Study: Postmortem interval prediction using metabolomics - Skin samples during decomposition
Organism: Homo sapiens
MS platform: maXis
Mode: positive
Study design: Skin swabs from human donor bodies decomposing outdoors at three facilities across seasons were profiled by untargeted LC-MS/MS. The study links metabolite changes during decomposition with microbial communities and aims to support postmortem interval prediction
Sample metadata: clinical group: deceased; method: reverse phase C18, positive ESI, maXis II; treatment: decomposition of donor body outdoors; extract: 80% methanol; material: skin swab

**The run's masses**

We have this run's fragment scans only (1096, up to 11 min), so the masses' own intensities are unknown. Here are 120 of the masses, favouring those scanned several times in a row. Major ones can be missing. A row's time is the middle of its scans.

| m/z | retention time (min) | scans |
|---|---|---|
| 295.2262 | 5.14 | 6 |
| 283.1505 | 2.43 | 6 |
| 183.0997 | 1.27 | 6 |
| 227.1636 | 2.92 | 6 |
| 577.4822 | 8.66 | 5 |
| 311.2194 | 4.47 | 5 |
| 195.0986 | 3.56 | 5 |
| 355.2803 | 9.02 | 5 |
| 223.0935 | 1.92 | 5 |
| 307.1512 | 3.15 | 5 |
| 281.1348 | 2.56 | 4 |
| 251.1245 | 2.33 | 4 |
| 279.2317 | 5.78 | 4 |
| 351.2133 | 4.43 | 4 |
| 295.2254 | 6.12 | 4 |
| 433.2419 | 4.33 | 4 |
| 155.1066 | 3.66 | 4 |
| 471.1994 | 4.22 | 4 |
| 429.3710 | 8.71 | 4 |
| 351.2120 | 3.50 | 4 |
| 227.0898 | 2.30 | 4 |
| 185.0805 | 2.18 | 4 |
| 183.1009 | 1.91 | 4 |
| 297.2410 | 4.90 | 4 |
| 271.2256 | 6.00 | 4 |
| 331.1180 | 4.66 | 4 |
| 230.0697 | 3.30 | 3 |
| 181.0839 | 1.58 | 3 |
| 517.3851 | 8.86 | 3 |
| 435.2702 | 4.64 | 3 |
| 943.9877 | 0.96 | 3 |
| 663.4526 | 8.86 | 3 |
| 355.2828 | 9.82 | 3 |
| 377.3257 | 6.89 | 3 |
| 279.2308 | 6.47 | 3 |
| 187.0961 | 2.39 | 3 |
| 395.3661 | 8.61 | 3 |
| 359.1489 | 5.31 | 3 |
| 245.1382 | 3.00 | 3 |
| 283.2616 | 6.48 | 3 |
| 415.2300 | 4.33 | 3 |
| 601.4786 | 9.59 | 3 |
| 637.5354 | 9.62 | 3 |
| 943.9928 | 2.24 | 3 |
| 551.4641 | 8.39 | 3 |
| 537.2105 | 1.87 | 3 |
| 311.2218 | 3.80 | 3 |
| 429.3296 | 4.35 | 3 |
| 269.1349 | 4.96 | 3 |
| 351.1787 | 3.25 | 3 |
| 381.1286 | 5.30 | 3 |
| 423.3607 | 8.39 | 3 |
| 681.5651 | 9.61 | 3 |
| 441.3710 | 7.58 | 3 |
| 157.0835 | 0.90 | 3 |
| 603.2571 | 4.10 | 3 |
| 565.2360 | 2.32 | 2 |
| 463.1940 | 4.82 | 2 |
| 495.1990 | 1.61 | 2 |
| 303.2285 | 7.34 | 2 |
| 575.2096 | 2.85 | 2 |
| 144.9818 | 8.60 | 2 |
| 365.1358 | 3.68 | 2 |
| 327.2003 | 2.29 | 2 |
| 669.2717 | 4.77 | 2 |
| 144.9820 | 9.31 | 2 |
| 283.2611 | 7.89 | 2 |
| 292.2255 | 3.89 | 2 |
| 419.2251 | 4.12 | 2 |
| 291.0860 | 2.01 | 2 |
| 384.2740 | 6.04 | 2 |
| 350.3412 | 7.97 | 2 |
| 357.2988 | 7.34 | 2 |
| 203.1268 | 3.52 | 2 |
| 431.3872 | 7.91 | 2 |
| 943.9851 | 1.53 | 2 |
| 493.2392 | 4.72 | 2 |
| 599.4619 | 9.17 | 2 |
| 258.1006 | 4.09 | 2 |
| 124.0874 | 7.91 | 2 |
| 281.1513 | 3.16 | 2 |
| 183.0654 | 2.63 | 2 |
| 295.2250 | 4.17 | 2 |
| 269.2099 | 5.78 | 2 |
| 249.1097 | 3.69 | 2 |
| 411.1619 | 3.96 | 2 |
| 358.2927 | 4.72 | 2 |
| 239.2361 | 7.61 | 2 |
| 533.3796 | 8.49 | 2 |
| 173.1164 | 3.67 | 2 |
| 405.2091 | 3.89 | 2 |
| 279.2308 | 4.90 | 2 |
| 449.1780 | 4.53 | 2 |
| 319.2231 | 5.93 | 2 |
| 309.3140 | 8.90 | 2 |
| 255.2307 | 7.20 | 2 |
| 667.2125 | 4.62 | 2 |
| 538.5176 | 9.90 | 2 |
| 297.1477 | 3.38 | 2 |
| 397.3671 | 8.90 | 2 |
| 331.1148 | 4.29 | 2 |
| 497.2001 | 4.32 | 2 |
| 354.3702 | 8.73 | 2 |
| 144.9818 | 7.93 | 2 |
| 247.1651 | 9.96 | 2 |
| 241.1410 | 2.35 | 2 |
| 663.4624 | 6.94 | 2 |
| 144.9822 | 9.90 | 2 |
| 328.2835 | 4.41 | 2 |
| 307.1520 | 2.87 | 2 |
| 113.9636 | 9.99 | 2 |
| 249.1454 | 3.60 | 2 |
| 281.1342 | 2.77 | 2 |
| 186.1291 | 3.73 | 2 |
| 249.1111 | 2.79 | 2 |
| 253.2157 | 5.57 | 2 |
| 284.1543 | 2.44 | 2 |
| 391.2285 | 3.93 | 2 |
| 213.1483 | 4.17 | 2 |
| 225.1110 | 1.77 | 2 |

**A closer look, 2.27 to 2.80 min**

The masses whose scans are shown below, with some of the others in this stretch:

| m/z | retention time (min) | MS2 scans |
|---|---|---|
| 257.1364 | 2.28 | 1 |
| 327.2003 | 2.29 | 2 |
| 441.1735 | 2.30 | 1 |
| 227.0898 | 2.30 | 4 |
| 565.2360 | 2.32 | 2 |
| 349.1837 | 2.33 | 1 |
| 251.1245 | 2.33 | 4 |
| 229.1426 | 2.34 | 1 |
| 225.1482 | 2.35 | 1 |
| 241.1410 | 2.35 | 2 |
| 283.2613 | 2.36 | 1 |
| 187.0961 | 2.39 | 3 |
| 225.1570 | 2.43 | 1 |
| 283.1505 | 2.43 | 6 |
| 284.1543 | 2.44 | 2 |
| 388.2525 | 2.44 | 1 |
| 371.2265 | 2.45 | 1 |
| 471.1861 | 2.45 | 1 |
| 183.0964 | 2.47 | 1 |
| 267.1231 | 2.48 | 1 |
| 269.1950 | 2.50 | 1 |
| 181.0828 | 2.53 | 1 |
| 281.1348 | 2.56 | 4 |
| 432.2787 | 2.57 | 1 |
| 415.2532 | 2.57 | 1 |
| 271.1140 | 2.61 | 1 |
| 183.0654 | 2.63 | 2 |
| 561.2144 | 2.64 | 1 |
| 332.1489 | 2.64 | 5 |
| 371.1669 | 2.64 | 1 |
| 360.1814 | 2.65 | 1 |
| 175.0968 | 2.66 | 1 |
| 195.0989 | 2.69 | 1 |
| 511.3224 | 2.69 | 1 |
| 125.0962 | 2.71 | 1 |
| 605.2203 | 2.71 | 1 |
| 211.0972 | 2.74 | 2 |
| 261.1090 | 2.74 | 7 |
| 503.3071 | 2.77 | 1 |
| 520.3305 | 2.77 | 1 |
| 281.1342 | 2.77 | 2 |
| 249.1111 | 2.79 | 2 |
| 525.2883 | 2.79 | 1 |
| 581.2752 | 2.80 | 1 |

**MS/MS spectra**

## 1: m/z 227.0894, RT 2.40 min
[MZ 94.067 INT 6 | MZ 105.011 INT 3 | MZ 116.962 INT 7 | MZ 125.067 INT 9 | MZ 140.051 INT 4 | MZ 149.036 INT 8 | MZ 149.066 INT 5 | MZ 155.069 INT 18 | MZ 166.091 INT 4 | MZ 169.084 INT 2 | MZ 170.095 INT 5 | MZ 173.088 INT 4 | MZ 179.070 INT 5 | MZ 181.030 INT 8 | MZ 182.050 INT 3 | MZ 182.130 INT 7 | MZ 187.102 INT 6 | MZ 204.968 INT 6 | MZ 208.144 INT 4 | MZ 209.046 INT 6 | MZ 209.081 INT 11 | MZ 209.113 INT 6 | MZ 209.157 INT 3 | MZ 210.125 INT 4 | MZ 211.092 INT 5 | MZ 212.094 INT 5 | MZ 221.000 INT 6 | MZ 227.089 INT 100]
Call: The ion is C11H15O5+. A better scan would help confirm this.

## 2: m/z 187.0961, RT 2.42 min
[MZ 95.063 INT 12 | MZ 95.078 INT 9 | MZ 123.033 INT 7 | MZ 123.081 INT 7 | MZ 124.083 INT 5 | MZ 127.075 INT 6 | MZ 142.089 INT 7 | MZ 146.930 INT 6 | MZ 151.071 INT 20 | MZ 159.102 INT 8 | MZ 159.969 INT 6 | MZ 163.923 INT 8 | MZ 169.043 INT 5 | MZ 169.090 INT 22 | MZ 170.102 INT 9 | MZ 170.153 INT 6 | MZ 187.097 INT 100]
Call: The ion is C9H15O4+. A better scan would help confirm this.

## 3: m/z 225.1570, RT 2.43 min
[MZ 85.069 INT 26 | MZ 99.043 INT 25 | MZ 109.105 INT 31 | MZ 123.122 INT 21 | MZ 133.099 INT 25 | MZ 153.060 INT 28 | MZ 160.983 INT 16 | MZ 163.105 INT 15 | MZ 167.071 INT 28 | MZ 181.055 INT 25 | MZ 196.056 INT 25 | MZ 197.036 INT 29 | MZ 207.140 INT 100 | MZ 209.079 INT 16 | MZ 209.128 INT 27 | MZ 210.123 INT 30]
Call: Tentative composition C12H21N2O2+. A better scan would help confirm this.

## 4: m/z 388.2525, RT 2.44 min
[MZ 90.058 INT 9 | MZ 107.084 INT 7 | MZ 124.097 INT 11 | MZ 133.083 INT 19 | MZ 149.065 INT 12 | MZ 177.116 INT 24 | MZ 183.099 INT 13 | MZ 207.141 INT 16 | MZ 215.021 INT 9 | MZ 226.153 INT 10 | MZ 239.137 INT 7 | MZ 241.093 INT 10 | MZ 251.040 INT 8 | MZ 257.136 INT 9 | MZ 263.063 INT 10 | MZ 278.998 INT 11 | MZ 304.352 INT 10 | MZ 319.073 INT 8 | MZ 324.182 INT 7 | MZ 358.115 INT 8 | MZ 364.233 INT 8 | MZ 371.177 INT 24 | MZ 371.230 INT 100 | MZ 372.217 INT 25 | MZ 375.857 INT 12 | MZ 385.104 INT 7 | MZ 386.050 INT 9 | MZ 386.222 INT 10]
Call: The ion is C16H38NO9+. A better scan would help confirm this.

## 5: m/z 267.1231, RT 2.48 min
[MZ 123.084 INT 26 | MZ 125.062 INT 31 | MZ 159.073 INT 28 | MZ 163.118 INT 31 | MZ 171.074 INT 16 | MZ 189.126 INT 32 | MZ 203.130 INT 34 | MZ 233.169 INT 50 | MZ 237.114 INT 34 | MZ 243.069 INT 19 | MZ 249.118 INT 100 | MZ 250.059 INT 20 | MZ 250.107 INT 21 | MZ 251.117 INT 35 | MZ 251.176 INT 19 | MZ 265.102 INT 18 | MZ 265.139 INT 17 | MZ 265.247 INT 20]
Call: Tentative composition C14H19O5+. A better scan would help confirm this. Much of the strong signal is not assigned to this ion.

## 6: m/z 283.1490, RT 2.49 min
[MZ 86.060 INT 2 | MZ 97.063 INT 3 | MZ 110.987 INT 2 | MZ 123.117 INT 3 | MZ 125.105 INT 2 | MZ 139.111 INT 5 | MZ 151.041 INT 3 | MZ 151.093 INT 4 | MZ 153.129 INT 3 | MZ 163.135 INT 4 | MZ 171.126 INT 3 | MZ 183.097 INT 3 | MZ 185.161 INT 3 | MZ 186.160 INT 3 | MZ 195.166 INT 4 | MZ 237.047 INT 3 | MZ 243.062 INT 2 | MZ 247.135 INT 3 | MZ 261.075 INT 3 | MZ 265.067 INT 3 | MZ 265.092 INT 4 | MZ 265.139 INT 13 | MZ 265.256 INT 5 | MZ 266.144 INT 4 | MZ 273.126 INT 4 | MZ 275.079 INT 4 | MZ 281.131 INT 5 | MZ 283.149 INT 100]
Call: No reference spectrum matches. No formula scored well. Neutral losses: H2O to 265.139. Fragments with one fitting formula: 153.129 C10H17O+, 86.060 C4H8NO+.

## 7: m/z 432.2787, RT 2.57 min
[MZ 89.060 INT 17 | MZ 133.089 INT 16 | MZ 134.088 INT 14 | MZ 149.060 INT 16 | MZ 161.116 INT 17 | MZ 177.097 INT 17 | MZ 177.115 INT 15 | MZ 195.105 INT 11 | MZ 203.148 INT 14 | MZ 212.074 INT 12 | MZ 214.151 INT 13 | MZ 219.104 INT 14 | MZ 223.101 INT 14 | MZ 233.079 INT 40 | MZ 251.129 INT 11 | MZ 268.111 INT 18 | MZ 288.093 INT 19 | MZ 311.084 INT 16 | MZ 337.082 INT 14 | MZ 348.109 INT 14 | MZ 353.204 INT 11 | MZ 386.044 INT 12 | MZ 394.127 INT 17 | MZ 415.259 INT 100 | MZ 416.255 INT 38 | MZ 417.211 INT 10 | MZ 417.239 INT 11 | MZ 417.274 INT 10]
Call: Tentative composition C18H42NO10+. Another ion of the same compound would help confirm this. Much of the strong signal is not assigned to this ion.

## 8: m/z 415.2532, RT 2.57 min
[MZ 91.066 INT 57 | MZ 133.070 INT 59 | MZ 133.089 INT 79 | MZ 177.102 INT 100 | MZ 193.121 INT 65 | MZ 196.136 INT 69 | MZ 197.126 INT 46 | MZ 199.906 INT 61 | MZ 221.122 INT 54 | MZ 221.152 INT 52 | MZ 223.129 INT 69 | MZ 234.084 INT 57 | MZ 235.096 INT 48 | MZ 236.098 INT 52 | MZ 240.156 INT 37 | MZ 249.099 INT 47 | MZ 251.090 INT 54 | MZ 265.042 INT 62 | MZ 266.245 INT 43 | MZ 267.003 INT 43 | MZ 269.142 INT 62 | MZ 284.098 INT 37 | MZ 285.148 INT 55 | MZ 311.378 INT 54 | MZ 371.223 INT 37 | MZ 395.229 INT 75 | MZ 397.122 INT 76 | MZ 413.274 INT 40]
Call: The ion is C18H39O10+. A better scan would help confirm this. Much of the strong signal is not assigned to this ion.

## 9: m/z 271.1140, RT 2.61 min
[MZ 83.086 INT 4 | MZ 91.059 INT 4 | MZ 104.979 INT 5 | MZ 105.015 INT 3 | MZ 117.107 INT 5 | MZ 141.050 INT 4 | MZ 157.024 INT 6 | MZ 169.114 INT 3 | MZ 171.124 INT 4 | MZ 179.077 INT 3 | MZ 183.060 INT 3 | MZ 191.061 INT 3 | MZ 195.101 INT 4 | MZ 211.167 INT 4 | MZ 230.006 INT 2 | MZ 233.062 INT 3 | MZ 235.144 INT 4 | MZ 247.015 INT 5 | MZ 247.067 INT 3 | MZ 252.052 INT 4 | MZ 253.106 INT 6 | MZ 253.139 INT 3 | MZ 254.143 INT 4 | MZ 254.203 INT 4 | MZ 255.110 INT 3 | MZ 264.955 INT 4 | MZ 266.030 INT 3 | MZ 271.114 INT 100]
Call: The ion is C11H20NaO6+. Another ion of the same compound would help confirm this.

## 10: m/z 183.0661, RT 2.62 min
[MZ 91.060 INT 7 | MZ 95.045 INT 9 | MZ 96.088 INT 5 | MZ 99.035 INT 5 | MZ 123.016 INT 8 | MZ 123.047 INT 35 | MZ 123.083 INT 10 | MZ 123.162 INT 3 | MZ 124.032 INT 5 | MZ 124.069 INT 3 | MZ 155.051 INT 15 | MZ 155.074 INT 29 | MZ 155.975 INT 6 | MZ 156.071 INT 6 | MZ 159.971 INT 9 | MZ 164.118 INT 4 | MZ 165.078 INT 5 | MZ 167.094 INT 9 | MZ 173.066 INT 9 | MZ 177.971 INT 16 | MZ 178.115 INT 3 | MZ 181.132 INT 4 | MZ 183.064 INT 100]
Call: The ion is C9H11O4+. A better scan would help confirm this.

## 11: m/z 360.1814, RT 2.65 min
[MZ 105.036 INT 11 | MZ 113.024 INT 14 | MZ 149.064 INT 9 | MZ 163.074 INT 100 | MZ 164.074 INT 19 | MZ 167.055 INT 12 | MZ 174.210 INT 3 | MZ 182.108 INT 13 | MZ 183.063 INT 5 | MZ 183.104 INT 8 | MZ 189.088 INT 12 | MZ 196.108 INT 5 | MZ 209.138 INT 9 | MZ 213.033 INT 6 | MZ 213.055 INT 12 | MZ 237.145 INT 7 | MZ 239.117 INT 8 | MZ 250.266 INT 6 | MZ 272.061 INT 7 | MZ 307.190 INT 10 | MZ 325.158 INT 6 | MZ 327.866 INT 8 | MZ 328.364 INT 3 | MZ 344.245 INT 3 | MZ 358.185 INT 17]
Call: [M+NH4]+ of C20H22O5; best candidate, uncertain: Di(propylene glycol) dibenzoate, CC(COCC(C)OC(=O)c1ccccc1)OC(=O)c1ccccc1. Class: Benzene and substituted derivatives. A better scan would help confirm this.
Ranked candidates for C20H22O5 [M+NH4]+:
- Di(propylene glycol) dibenzoate, CC(COCC(C)OC(=O)c1ccccc1)OC(=O)c1ccccc1: 0.56
- 2-(2-benzoyloxypropoxy)propyl benzoate, CC(COC(=O)c1ccccc1)OCC(C)OC(=O)c1ccccc1: 0.10
- 2-(1-benzoyloxypropan-2-yloxy)propyl benzoate, CC(COC(=O)c1ccccc1)OC(C)COC(=O)c1ccccc1: 0.05
- 3-(3-benzoyloxypropoxy)propyl benzoate, O=C(OCCCOCCCOC(=O)c1ccccc1)c1ccccc1: 0.04
- not listed: 0.25
Fragment ions:
- 213.055 C13H9O3+
- 183.063 C9H11O4+
- 163.074 C10H11O2+
- 113.024 C5H5O3+

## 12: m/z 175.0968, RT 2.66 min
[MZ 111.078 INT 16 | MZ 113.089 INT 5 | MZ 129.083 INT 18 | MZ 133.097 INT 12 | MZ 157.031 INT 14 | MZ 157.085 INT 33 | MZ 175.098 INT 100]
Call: The ion is C8H15O4+. A better scan would help confirm this.

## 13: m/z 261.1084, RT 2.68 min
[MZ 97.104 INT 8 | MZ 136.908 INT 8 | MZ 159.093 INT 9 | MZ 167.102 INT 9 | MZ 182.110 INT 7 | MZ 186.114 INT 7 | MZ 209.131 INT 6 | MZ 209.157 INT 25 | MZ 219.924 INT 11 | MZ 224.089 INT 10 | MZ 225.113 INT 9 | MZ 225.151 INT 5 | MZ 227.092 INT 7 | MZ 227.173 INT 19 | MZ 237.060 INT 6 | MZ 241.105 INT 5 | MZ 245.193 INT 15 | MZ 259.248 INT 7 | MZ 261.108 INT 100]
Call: Tentative composition C13H18NaO4+. Another ion of the same compound would help confirm this.

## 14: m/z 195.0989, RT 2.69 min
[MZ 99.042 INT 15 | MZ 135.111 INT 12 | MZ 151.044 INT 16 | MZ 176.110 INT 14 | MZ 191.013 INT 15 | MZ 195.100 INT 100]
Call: Tentative composition C11H15O3+. A better scan would help confirm this.

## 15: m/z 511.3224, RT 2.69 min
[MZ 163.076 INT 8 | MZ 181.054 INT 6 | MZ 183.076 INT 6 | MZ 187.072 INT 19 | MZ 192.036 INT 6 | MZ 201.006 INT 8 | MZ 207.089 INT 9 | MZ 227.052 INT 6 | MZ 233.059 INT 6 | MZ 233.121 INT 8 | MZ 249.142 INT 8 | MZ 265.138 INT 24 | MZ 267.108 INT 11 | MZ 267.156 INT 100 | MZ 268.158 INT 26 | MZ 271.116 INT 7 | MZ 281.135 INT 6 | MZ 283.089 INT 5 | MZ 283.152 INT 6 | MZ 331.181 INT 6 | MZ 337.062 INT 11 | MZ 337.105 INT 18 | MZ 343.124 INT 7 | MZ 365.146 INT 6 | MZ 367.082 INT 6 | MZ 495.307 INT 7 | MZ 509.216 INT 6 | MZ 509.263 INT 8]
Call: [2M+Na]+ of C13H24O4; a weak lead is Brassylic acid, O=C(O)CCCCCCCCCCCC(=O)O or something close to it. Another ion of the same compound would help confirm this.
Fragment ions:
- 267.156 C13H24NaO4+
- 267.108 C10H19O8+
- 227.052 C8H12NaO6+
- 163.076 C10H11O2+

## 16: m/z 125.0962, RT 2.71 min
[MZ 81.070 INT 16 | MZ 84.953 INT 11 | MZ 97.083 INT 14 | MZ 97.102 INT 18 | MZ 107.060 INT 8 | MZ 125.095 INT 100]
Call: Likely formula C8H12O ([M+H]+, ion C8H13O+).
Ranked candidates for C8H12O [M+H]+:
- 2,6-Octadienal, CC=CCCC=CC=O: 0.25
- 2,2,4-trimethylcyclopent-3-en-1-one, CC1=CC(C)(C)C(=O)C1: 0.09
- 3-methylhepta-2,6-dienal, C=CCCC(C)=CC=O: 0.04
- not listed: 0.62
Fragment ions:
- 125.095 precursor
- 97.102 C7H13+ (CO lost)
- 81.070 C6H9+ (C2H4O lost)

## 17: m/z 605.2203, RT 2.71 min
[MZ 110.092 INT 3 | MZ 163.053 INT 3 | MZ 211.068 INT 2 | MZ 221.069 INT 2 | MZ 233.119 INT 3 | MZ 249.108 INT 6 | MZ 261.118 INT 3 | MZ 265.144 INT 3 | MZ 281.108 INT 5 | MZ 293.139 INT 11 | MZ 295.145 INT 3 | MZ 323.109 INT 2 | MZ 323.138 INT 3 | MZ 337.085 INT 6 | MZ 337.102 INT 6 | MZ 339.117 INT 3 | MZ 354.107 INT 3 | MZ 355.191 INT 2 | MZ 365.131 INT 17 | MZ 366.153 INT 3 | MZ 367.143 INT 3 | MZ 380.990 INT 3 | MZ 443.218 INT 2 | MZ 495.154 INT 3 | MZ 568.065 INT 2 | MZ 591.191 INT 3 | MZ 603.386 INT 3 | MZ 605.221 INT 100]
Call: [M+Na]+ of C28H38O13; a weak lead is Lyoniresinol 9'-glucoside, COc1cc(C2c3c(cc(OC)c(O)c3OC)CC(CO)C2COC2OC(CO)C(O)C(O)C2O)cc(OC)c1O or something close to it. A better scan would help confirm this.
Fragment ions:
- 605.221 precursor
- 495.154 C23H27O12+
- 367.143 C18H23O8+
- 365.131 C11H25O13+
- 339.117 C18H20NaO5+
- 337.102 C18H18NaO5+
- 265.144 C15H21O4+
- 249.108 C12H18NaO4+
- 233.119 C14H17O3+

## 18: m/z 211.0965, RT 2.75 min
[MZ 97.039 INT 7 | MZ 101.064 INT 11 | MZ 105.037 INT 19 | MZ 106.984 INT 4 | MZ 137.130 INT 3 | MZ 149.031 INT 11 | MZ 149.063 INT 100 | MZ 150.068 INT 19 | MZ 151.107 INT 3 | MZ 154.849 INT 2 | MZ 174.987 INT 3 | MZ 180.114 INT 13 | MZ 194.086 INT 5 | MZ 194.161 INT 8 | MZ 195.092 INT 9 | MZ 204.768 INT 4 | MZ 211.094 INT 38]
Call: The ion is C11H15O4+. A better scan would help confirm this. Much of the strong signal is not assigned to this ion.

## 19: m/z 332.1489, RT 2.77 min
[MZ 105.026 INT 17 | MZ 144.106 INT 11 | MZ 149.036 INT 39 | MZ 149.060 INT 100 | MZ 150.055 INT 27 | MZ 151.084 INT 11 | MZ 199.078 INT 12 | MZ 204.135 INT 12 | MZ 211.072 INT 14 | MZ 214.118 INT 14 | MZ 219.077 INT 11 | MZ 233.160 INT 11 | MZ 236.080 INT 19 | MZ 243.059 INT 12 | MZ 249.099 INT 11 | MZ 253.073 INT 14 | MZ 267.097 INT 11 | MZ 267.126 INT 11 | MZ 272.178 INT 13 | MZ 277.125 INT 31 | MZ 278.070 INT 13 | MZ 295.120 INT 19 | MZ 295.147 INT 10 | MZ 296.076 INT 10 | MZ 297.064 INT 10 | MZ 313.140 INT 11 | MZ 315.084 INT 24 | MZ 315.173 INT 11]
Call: Tentative composition C18H22NO5+. A better scan would help confirm this. Much of the strong signal is not assigned to this ion.

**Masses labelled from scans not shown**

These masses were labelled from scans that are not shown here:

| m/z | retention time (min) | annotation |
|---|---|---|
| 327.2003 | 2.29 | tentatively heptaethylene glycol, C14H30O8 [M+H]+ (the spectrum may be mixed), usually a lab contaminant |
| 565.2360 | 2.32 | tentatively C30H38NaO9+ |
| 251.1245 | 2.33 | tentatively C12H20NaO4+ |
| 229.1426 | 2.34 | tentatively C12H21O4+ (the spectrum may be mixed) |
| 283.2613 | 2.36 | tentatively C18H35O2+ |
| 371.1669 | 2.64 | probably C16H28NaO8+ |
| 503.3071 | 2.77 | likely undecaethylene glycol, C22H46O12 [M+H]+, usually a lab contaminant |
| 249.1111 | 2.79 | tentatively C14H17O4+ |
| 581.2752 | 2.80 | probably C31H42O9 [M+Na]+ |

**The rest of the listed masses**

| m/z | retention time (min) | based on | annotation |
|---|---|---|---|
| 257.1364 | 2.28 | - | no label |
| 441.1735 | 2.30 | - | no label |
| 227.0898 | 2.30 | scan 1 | probably C11H15O5+ |
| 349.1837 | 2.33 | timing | probably [M+Na]+ of the molecule that gives 327.2003 (tentatively heptaethylene glycol), usually a lab contaminant |
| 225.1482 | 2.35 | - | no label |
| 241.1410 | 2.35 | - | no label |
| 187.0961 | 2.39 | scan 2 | probably C9H15O4+ |
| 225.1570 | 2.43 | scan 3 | tentatively C12H21N2O2+ |
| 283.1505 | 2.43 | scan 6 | no label |
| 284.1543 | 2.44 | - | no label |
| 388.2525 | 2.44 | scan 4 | probably C16H38NO9+ |
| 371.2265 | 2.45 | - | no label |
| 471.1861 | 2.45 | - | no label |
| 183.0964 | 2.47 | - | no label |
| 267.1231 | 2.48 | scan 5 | tentatively C14H19O5+ (the spectrum may be mixed) |
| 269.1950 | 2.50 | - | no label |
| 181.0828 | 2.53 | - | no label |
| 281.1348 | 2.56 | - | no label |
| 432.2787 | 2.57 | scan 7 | tentatively C18H42NO10+ (the spectrum may be mixed) |
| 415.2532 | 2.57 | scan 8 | probably C18H39O10+ (the spectrum may be mixed) |
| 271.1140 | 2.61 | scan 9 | probably C11H20NaO6+ |
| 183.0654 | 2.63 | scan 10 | probably C9H11O4+ |
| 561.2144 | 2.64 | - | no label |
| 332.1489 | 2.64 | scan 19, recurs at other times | tentatively C18H22NO5+ (the spectrum may be mixed) (perhaps background, or a peak's tail) |
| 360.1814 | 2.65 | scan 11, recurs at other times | tentatively Di(propylene glycol) dibenzoate, C20H22O5 [M+NH4]+, usually a lab contaminant (perhaps background, or a peak's tail) |
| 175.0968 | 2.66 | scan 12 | probably C8H15O4+ |
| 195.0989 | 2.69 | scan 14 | tentatively C11H15O3+ |
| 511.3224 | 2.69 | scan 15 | tentatively Brassylic acid or an isomer, C13H24O4 [2M+Na]+, usually a lab contaminant |
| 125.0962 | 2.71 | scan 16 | probably C8H12O [M+H]+ |
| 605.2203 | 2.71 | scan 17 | tentatively Lyoniresinol 9'-glucoside or an isomer, C28H38O13 [M+Na]+ |
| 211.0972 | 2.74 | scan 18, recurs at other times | probably C11H15O4+ (the spectrum may be mixed) (perhaps background, or a peak's tail) |
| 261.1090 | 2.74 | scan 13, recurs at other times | tentatively C13H18NaO4+ (perhaps background, or a peak's tail) |
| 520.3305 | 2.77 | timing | probably [M+NH4]+ of the molecule that gives 503.3071 (likely undecaethylene glycol), usually a lab contaminant |
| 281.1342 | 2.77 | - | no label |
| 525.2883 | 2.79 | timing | probably [M+Na]+ of the molecule that gives 503.3071 (likely undecaethylene glycol), usually a lab contaminant |

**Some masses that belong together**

- At 2.29 min, 2 masses probably come from one molecule, tentatively heptaethylene glycol (C14H30O8), usually a lab contaminant: 327.2003 [M+H]+ and 349.1837 [M+Na]+.
- At 2.77 min, 3 masses probably come from one molecule, likely undecaethylene glycol (C22H46O12), usually a lab contaminant: 503.3071 [M+H]+, 525.2883 [M+Na]+ and 520.3305 [M+NH4]+.